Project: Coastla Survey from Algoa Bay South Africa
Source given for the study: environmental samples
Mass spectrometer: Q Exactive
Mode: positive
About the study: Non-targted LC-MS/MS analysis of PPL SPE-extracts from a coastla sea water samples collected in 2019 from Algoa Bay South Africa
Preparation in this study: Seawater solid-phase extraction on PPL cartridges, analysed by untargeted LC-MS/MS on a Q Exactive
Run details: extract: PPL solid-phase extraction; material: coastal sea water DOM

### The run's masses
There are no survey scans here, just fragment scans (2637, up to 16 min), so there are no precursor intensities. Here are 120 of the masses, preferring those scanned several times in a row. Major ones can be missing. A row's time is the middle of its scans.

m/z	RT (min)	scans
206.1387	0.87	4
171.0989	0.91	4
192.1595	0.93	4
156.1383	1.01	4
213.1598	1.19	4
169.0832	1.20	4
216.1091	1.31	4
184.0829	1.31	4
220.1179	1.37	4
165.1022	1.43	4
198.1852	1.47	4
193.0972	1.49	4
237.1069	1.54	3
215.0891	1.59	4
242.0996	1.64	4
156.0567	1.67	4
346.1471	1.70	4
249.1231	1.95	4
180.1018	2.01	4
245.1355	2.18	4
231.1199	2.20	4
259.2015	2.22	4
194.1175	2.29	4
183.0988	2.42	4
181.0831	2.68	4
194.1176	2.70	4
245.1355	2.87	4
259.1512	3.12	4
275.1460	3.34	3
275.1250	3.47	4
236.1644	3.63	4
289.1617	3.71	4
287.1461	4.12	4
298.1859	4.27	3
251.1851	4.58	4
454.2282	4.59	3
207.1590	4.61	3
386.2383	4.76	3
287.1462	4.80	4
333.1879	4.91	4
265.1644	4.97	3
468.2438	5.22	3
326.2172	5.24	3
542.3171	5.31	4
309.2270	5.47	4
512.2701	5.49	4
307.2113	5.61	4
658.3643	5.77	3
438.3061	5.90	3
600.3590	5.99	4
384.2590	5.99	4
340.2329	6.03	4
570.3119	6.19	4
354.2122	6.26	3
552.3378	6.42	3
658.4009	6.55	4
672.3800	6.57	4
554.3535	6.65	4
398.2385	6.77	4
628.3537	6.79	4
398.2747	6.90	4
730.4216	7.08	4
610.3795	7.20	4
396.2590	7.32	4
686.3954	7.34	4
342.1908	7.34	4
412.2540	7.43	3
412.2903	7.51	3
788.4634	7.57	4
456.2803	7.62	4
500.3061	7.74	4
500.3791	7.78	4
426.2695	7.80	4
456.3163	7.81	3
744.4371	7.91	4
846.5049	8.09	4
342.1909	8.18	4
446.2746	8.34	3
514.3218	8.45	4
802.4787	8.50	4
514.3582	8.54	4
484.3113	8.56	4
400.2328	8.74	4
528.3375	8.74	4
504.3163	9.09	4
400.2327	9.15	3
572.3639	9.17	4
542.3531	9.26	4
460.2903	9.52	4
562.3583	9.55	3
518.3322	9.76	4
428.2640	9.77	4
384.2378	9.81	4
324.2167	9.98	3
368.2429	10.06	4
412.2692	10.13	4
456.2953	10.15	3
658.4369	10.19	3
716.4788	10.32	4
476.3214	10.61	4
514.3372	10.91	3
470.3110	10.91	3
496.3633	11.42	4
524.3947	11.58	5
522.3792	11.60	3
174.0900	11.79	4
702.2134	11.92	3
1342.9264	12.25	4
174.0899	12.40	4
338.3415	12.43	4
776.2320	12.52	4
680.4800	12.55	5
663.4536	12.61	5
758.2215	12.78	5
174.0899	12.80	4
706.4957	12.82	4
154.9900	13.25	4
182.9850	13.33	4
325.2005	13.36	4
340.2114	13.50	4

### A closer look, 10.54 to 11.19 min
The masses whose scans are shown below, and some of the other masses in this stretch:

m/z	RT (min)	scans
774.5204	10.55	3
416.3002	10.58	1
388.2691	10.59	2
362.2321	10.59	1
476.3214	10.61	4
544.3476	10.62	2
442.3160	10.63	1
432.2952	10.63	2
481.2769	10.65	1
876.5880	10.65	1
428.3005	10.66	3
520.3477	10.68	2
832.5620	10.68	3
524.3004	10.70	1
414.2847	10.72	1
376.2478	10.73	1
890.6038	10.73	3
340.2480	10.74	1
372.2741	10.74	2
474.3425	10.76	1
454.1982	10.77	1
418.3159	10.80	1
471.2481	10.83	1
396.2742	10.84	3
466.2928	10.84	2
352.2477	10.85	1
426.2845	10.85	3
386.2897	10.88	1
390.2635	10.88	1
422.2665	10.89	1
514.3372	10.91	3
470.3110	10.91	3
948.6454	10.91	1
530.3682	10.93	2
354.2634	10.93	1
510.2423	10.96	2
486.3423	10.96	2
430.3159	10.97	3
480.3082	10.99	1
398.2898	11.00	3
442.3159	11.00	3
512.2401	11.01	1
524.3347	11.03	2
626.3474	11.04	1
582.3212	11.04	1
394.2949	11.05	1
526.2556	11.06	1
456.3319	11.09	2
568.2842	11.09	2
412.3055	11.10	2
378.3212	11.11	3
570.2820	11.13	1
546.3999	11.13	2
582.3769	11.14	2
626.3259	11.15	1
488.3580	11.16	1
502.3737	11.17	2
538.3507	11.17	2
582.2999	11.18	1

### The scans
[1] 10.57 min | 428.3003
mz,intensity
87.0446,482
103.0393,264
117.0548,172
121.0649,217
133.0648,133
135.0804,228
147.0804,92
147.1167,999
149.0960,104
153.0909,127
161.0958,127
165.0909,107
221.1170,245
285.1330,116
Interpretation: The ion is C23H42NO6+. Estimated probability 0.97.
Peaks:
- 87.0446 = C4H7O2+
- 103.0393 = C4H7O3+
- 117.0548 = C5H9O3+
- 121.0649 = C8H9O+
- 133.0648 = C9H9O+
- 135.0804 = C9H11O+
- 147.0804 = C10H11O+
- 147.1167 = C11H15+
- 149.0960 = C10H13O+
- 153.0909 = C9H13O2+
- 161.0958 = C11H13O+
- 165.0909 = C10H13O2+
- 221.1170 = C13H17O3+
- 285.1330 = C14H21O6+ loss of C9H21N

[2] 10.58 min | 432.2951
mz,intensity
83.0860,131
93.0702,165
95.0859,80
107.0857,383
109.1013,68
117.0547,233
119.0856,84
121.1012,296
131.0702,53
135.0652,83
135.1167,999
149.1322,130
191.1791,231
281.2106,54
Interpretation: Ion C22H42NO7+, likely [M+NH4]+ of C22H38O7; structure open. Estimated probability 0.98.
Peaks:
- 83.0860 = C6H11+
- 93.0702 = C7H9+
- 95.0859 = C7H11+
- 107.0857 = C8H11+
- 109.1013 = C8H13+
- 117.0547 = C5H9O3+
- 119.0856 = C9H11+
- 121.1012 = C9H13+
- 131.0702 = C6H11O3+
- 135.0652 = C5H11O4+
- 135.1167 = C10H15+
- 149.1322 = C11H17+
- 191.1791 = C14H23+
- 281.2106 = C17H29O3+ loss of C5H13NO4

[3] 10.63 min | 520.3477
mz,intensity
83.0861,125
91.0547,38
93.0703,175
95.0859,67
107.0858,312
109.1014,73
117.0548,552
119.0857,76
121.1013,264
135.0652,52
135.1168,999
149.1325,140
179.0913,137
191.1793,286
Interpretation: Ion C26H50NO9+, likely [M+NH4]+ of C26H46O9; structure open. Estimated probability 0.93.
Peaks:
- 83.0861 = C6H11+
- 93.0703 = C7H9+
- 95.0859 = C7H11+
- 107.0858 = C8H11+
- 109.1014 = C8H13+
- 117.0548 = C5H9O3+
- 119.0857 = C9H11+
- 121.1013 = C9H13+
- 135.0652 = C5H11O4+
- 135.1168 = C10H15+
- 149.1325 = C11H17+
- 179.0913 = C7H15O5+
- 191.1793 = C14H23+

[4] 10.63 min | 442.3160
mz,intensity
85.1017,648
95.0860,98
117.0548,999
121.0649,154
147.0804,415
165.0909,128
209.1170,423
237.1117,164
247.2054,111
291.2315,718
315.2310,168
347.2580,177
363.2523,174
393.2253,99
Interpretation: Ion C24H44NO6+, likely [M+NH4]+ of C24H40O6; structure open. Estimated probability 0.95.
Peaks:
- 85.1017 = C6H13+
- 95.0860 = C7H11+
- 117.0548 = C5H9O3+
- 121.0649 = C8H9O+
- 147.0804 = C10H11O+
- 165.0909 = C10H13O2+
- 209.1170 = C12H17O3+
- 237.1117 = C13H17O4+
- 247.2054 = C17H27O+ loss of C7H17NO5
- 291.2315 = C19H31O2+ loss of C5H13NO4
- 315.2310 = C21H31O2+
- 347.2580 = C22H35O3+
- 363.2523 = C22H35O4+

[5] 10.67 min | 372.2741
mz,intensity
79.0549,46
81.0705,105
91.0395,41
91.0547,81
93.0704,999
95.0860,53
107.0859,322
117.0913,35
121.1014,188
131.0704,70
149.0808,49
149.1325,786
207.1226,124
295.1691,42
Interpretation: Ion C20H38NO5+, likely [M+NH4]+ of C20H34O5; structure open. Estimated probability 0.95.
Peaks:
- 79.0549 = C6H7+
- 81.0705 = C6H9+
- 91.0395 = C3H7O3+
- 91.0547 = C7H7+
- 93.0704 = C7H9+
- 95.0860 = C7H11+
- 107.0859 = C8H11+
- 121.1014 = C9H13+
- 131.0704 = C6H11O3+
- 149.0808 = C6H13O4+
- 149.1325 = C11H17+
- 207.1226 = C9H19O5+ loss of C11H19N

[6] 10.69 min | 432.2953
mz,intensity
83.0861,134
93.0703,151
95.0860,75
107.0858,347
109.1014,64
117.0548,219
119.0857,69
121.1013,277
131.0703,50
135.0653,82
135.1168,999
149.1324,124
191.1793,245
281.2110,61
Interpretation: Ion C22H42NO7+, likely [M+NH4]+ of C22H38O7; structure open. Estimated probability 0.98.
Peaks:
- 83.0861 = C6H11+
- 93.0703 = C7H9+
- 95.0860 = C7H11+
- 107.0858 = C8H11+
- 109.1014 = C8H13+
- 117.0548 = C5H9O3+
- 119.0857 = C9H11+
- 121.1013 = C9H13+
- 131.0703 = C6H11O3+
- 135.0653 = C5H11O4+
- 135.1168 = C10H15+
- 149.1324 = C11H17+
- 191.1793 = C14H23+
- 281.2110 = C17H29O3+ loss of C5H13NO4

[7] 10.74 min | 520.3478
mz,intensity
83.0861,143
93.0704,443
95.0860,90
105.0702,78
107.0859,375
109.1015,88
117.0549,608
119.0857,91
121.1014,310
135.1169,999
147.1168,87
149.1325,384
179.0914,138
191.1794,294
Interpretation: Ion C26H50NO9+, likely [M+NH4]+ of C26H46O9; structure open. Estimated probability 0.93.
Peaks:
- 83.0861 = C6H11+
- 93.0704 = C7H9+
- 95.0860 = C7H11+
- 105.0702 = C8H9+
- 107.0859 = C8H11+
- 109.1015 = C8H13+
- 117.0549 = C5H9O3+
- 119.0857 = C9H11+
- 121.1014 = C9H13+
- 135.1169 = C10H15+
- 147.1168 = C11H15+
- 149.1325 = C11H17+
- 179.0914 = C7H15O5+
- 191.1794 = C14H23+

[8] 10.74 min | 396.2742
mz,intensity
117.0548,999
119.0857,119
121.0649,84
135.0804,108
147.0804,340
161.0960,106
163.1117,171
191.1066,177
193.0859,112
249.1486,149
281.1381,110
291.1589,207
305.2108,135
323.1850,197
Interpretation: The ion is C22H38NO5+. Estimated probability 1.00.
Peaks:
- 117.0548 = C5H9O3+
- 119.0857 = C9H11+
- 121.0649 = C8H9O+
- 135.0804 = C9H11O+
- 147.0804 = C10H11O+
- 161.0960 = C11H13O+
- 163.1117 = C11H15O+
- 191.1066 = C12H15O2+
- 193.0859 = C11H13O3+
- 249.1486 = C15H21O3+ loss of C7H17NO2
- 281.1381 = C15H21O5+ loss of C7H17N
- 305.2108 = C19H29O3+ loss of C3H9NO2
- 323.1850 = C18H27O5+ loss of C4H11N

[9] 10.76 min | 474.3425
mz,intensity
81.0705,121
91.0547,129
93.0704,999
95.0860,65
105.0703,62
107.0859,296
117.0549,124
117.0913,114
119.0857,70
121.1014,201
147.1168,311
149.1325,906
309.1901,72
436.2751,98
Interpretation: Best ion formula, uncertain: C25H48NO7+. Estimated probability 0.65.
Peaks:
- 81.0705 = C6H9+
- 91.0547 = C7H7+
- 93.0704 = C7H9+
- 95.0860 = C7H11+
- 105.0703 = C8H9+
- 107.0859 = C8H11+
- 117.0549 = C5H9O3+
- 117.0913 = C6H13O2+
- 119.0857 = C9H11+
- 121.1014 = C9H13+
- 147.1168 = C11H15+
- 149.1325 = C11H17+
- 309.1901 = C14H29O7+ loss of C11H19N

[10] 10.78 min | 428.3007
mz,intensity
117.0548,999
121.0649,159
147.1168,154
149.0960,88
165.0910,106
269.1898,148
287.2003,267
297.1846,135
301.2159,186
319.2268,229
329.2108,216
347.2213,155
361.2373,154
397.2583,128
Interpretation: Ion C23H42NO6+, likely [M+NH4]+ of C23H38O6; structure open. Estimated probability 0.97.
Peaks:
- 117.0548 = C5H9O3+
- 121.0649 = C8H9O+
- 147.1168 = C11H15+
- 149.0960 = C10H13O+
- 165.0910 = C10H13O2+
- 297.1846 = C20H25O2+
- 301.2159 = C20H29O2+
- 319.2268 = C20H31O3+
- 329.2108 = C21H29O3+
- 347.2213 = C21H31O4+
- 361.2373 = C22H33O4+
- 397.2583 = C22H37O6+ loss of CH5N

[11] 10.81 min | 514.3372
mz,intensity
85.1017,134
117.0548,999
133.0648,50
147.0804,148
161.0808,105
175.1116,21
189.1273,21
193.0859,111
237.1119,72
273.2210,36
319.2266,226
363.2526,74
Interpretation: The ion is C27H48NO8+. Estimated probability 0.99.
Peaks:
- 85.1017 = C6H13+
- 117.0548 = C5H9O3+
- 133.0648 = C9H9O+
- 147.0804 = C10H11O+
- 161.0808 = C7H13O4+
- 193.0859 = C11H13O3+
- 237.1119 = C13H17O4+
- 319.2266 = C20H31O3+ loss of C7H17NO5
- 363.2526 = C22H35O4+ loss of C5H13NO4

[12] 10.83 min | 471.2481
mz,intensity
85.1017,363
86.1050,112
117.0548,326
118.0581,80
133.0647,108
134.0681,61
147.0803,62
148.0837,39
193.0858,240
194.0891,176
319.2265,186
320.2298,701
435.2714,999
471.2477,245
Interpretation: Neutral losses: HCl to 435.2714. By mass alone: 117.0548 C5H9O3+, 85.1017 C6H13+.

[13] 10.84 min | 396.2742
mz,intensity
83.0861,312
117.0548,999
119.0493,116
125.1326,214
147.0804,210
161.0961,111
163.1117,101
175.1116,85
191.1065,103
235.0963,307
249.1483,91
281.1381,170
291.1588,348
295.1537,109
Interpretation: Ion C22H38NO5+, likely [M+NH4]+ of C22H34O5; structure open. Estimated probability 1.00.
Peaks:
- 83.0861 = C6H11+
- 117.0548 = C5H9O3+
- 119.0493 = C8H7O+
- 125.1326 = C9H17+
- 147.0804 = C10H11O+
- 161.0961 = C11H13O+
- 163.1117 = C11H15O+
- 175.1116 = C12H15O+
- 191.1065 = C12H15O2+
- 249.1483 = C15H21O3+ loss of C7H17NO2
- 281.1381 = C15H21O5+ loss of C7H17N
- 295.1537 = C16H23O5+ loss of C6H15N

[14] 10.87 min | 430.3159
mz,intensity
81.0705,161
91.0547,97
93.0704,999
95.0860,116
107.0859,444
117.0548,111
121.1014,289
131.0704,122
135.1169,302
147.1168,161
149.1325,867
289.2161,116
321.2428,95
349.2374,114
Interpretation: Ion C23H44NO6+, likely [M+NH4]+ of C23H40O6; structure open. Estimated probability 0.95.
Peaks:
- 81.0705 = C6H9+
- 91.0547 = C7H7+
- 93.0704 = C7H9+
- 95.0860 = C7H11+
- 107.0859 = C8H11+
- 117.0548 = C5H9O3+
- 121.1014 = C9H13+
- 131.0704 = C6H11O3+
- 135.1169 = C10H15+
- 147.1168 = C11H15+
- 149.1325 = C11H17+
- 321.2428 = C20H33O3+
- 349.2374 = C21H33O4+

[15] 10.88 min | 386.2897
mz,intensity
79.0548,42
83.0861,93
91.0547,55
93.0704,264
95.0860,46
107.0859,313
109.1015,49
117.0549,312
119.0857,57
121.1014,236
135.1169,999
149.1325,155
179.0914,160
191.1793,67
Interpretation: Ion C21H40NO5+, likely [M+NH4]+ of C21H36O5; structure open. Estimated probability 0.96.
Peaks:
- 79.0548 = C6H7+
- 83.0861 = C6H11+
- 91.0547 = C7H7+
- 93.0704 = C7H9+
- 95.0860 = C7H11+
- 107.0859 = C8H11+
- 109.1015 = C8H13+
- 117.0549 = C5H9O3+
- 119.0857 = C9H11+
- 121.1014 = C9H13+
- 135.1169 = C10H15+
- 149.1325 = C11H17+
- 179.0914 = C7H15O5+
- 191.1793 = C14H23+ loss of C7H17NO5

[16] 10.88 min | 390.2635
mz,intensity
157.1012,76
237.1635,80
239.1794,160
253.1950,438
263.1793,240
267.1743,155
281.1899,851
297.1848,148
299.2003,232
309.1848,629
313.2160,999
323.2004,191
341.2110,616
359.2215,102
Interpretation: The ion is C23H36NO4+. Estimated probability 0.97.
Peaks:
- 157.1012 = C12H13+
- 239.1794 = C18H23+ loss of C5H13NO4
- 253.1950 = C19H25+ loss of C4H11NO4
- 263.1793 = C20H23+
- 281.1899 = C20H25O+
- 297.1848 = C20H25O2+
- 299.2003 = C20H27O2+ loss of C3H9NO2
- 309.1848 = C21H25O2+
- 313.2160 = C21H29O2+ loss of C2H7NO2
- 323.2004 = C22H27O2+
- 341.2110 = C22H29O3+
- 359.2215 = C22H31O4+ loss of CH5N

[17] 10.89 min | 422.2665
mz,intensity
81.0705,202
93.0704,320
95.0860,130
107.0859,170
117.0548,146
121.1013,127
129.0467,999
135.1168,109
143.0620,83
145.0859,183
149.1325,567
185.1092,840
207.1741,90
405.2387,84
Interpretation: Best ion formula, uncertain: C21H41ClNO5+. Another ion of the same compound would help confirm this. Estimated probability 0.65.
Peaks:
- 81.0705 = C6H9+
- 93.0704 = C7H9+
- 95.0860 = C7H11+
- 107.0859 = C8H11+
- 117.0548 = C5H9O3+
- 121.1013 = C9H13+
- 129.0467 = C7H10Cl+
- 135.1168 = C10H15+
- 143.0620 = C8H12Cl+
- 145.0859 = C7H13O3+
- 149.1325 = C11H17+
- 185.1092 = C11H18Cl+
- 207.1741 = C14H23O+

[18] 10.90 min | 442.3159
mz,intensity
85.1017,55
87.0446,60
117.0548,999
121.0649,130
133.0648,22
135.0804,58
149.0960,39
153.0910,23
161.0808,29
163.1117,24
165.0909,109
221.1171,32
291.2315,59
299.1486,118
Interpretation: The ion is C24H44NO6+. Estimated probability 1.00. Class: Phenol ethers.
Peaks:
- 85.1017 = C6H13+
- 87.0446 = C4H7O2+
- 117.0548 = C5H9O3+
- 121.0649 = C8H9O+
- 135.0804 = C9H11O+
- 165.0909 = C10H13O2+
- 291.2315 = C19H31O2+ loss of C5H13NO4
- 299.1486 = C15H23O6+ loss of C9H21N

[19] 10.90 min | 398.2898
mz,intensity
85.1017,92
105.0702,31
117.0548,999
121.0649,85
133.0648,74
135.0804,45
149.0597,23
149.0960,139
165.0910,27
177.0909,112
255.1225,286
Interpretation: The ion is C22H40NO5+. Estimated probability 1.00. Class: Phenol ethers.
Peaks:
- 85.1017 = C6H13+
- 117.0548 = C5H9O3+
- 121.0649 = C8H9O+
- 133.0648 = C9H9O+
- 135.0804 = C9H11O+
- 149.0960 = C10H13O+
- 177.0909 = C11H13O2+
- 255.1225 = C13H19O5+ loss of C9H21N

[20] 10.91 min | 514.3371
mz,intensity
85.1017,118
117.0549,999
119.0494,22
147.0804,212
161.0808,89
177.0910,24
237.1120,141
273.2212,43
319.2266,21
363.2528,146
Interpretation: The ion is C27H48NO8+. Estimated probability 0.99.
Peaks:
- 85.1017 = C6H13+
- 117.0549 = C5H9O3+
- 147.0804 = C10H11O+
- 161.0808 = C7H13O4+
- 237.1120 = C13H17O4+
- 273.2212 = C19H29O+
- 363.2528 = C22H35O4+ loss of C5H13NO4

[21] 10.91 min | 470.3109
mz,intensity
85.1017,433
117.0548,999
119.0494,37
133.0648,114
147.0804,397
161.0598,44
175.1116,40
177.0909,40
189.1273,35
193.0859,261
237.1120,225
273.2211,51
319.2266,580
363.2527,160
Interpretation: The ion is C25H44NO7+. Estimated probability 0.97.
Peaks:
- 85.1017 = C6H13+
- 117.0548 = C5H9O3+
- 133.0648 = C9H9O+
- 147.0804 = C10H11O+
- 161.0598 = C10H9O2+
- 175.1116 = C12H15O+
- 193.0859 = C11H13O3+
- 237.1120 = C13H17O4+
- 273.2211 = C19H29O+ loss of C6H15NO6
- 319.2266 = C20H31O3+ loss of C5H13NO4
- 363.2527 = C22H35O4+ loss of C3H9NO3

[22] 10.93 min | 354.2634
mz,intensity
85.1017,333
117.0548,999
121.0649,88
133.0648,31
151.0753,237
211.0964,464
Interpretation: The ion is C20H36NO4+. Estimated probability 1.00.
Peaks:
- 85.1017 = C6H13+
- 117.0548 = C5H9O3+
- 121.0649 = C8H9O+
- 151.0753 = C9H11O2+
- 211.0964 = C11H15O4+ loss of C9H21N

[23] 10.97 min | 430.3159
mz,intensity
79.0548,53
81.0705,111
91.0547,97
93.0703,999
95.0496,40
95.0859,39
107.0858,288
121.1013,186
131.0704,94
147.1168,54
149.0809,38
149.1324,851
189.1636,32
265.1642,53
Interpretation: Ion C23H44NO6+, likely [M+NH4]+ of C23H40O6; structure open. Estimated probability 0.97.
Peaks:
- 79.0548 = C6H7+
- 81.0705 = C6H9+
- 91.0547 = C7H7+
- 93.0703 = C7H9+
- 95.0496 = C6H7O+
- 107.0858 = C8H11+
- 121.1013 = C9H13+
- 131.0704 = C6H11O3+
- 147.1168 = C11H15+
- 149.1324 = C11H17+
- 265.1642 = C12H25O6+ loss of C11H19N

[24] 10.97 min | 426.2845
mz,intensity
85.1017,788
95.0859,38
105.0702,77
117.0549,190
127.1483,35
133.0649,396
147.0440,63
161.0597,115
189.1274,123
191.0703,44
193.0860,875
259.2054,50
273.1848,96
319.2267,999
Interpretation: Ion C23H40NO6+, likely [M+NH4]+ of C23H36O6; structure open. Estimated probability 0.92.
Peaks:
- 85.1017 = C6H13+
- 105.0702 = C8H9+
- 117.0549 = C5H9O3+
- 133.0649 = C9H9O+
- 147.0440 = C9H7O2+
- 161.0597 = C10H9O2+
- 189.1274 = C13H17O+
- 191.0703 = C11H11O3+
- 193.0860 = C11H13O3+
- 259.2054 = C18H27O+ loss of C5H13NO5
- 319.2267 = C20H31O3+ loss of C3H9NO3

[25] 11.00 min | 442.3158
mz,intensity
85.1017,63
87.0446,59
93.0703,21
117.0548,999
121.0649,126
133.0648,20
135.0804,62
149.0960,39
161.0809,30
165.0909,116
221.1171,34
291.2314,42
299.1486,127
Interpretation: The ion is C24H44NO6+. Estimated probability 1.00. Class: Phenol ethers.
Peaks:
- 85.1017 = C6H13+
- 87.0446 = C4H7O2+
- 117.0548 = C5H9O3+
- 121.0649 = C8H9O+
- 135.0804 = C9H11O+
- 165.0909 = C10H13O2+
- 291.2314 = C19H31O2+ loss of C5H13NO4
- 299.1486 = C15H23O6+ loss of C9H21N

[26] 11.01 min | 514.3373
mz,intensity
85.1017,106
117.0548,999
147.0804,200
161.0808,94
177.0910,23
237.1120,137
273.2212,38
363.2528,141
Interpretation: The ion is C27H48NO8+. Estimated probability 0.99.
Peaks:
- 85.1017 = C6H13+
- 117.0548 = C5H9O3+
- 147.0804 = C10H11O+
- 161.0808 = C7H13O4+
- 237.1120 = C13H17O4+
- 363.2528 = C22H35O4+ loss of C5H13NO4

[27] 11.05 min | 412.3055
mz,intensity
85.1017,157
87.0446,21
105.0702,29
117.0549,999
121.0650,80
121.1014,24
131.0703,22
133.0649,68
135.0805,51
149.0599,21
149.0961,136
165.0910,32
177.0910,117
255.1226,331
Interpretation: The ion is C23H42NO5+. Estimated probability 0.99.
Peaks:
- 85.1017 = C6H13+
- 117.0549 = C5H9O3+
- 121.0650 = C8H9O+
- 133.0649 = C9H9O+
- 135.0805 = C9H11O+
- 149.0961 = C10H13O+
- 177.0910 = C11H13O2+
- 255.1226 = C13H19O5+ loss of C10H23N

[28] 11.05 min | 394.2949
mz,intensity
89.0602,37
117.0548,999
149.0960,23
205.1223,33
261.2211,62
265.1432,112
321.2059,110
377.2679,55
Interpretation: Best ion formula, uncertain: C23H40NO4+. Estimated probability 0.80.
Peaks:
- 117.0548 = C5H9O3+
- 261.2211 = C18H29O+ loss of C5H11NO3
- 265.1432 = C15H21O4+ loss of C8H19N
- 321.2059 = C19H29O4+ loss of C4H11N
- 377.2679 = C23H37O4+ loss of NH3

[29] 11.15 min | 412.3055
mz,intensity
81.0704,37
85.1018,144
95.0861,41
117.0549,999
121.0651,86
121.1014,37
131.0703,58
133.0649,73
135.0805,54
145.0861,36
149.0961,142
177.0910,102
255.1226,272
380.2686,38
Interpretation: The ion is C23H42NO5+. Estimated probability 0.99.
Peaks:
- 85.1018 = C6H13+
- 95.0861 = C7H11+
- 117.0549 = C5H9O3+
- 121.0651 = C8H9O+
- 131.0703 = C6H11O3+
- 133.0649 = C9H9O+
- 135.0805 = C9H11O+
- 149.0961 = C10H13O+
- 177.0910 = C11H13O2+
- 255.1226 = C13H19O5+ loss of C10H23N

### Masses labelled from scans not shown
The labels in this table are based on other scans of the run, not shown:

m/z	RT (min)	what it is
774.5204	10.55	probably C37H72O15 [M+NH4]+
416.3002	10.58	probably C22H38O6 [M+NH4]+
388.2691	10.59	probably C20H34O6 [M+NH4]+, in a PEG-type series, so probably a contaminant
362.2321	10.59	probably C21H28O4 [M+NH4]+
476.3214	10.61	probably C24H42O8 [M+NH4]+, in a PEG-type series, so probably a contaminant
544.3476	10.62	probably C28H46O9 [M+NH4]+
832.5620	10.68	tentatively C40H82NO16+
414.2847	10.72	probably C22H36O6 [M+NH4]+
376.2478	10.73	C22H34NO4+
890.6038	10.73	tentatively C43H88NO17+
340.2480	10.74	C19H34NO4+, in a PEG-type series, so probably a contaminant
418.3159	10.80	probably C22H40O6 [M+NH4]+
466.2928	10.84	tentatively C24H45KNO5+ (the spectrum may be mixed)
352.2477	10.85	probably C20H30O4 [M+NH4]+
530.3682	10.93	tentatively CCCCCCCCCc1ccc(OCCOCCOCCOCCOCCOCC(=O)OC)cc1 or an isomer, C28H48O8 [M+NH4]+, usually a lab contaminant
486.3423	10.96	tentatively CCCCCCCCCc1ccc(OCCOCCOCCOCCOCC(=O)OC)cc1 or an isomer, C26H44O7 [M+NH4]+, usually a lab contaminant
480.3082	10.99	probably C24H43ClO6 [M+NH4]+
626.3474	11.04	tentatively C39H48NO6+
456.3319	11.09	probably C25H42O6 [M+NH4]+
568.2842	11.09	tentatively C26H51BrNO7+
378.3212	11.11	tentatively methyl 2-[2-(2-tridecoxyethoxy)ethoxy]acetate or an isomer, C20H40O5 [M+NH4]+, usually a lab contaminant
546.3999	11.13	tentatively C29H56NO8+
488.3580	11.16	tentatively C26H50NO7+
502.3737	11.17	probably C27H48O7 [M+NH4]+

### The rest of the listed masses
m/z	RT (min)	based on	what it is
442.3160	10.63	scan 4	probably C24H40O6 [M+NH4]+, in a PEG-type series, so probably a contaminant
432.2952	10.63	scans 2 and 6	probably C22H38O7 [M+NH4]+, in a PEG-type series, so probably a contaminant
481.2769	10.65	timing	probably [M+Na]+ of the molecule that gives 476.3214 (C24H42O8), in a PEG-type series, so probably a contaminant
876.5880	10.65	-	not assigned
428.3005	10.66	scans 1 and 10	probably C23H38O6 [M+NH4]+, in a PEG-type series, so probably a contaminant
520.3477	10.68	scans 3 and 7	probably C26H46O9 [M+NH4]+, in a PEG-type series, so probably a contaminant
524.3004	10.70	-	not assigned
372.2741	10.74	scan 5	probably C20H34O5 [M+NH4]+
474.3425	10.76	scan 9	tentatively C25H48NO7+
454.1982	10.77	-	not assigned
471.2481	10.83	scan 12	not assigned
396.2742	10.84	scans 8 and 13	probably C22H34O5 [M+NH4]+
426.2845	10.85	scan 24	probably C23H36O6 [M+NH4]+
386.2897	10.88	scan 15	probably C21H36O5 [M+NH4]+
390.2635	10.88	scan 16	C23H36NO4+
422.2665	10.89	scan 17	tentatively C21H41ClNO5+
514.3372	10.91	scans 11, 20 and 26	C27H48NO8+
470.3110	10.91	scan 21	C25H44NO7+
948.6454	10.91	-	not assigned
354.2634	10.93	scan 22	C20H36NO4+, in a PEG-type series, so probably a contaminant
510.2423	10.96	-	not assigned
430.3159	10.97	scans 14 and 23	probably C23H40O6 [M+NH4]+
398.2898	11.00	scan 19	C22H40NO5+, in a PEG-type series, so probably a contaminant
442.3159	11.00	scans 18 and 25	C24H44NO6+, in a PEG-type series, so probably a contaminant
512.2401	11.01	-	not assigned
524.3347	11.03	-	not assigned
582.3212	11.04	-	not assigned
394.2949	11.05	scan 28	tentatively C23H40NO4+
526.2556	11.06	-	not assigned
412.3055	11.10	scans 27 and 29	C23H42NO5+
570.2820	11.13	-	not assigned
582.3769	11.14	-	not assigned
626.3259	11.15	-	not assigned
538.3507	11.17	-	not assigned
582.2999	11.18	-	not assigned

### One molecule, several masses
- At 10.61 min, 2 masses probably come from one molecule, C24H42O8, in a PEG-type series, so probably a contaminant: 476.3214 [M+NH4]+ and 481.2769 [M+Na]+.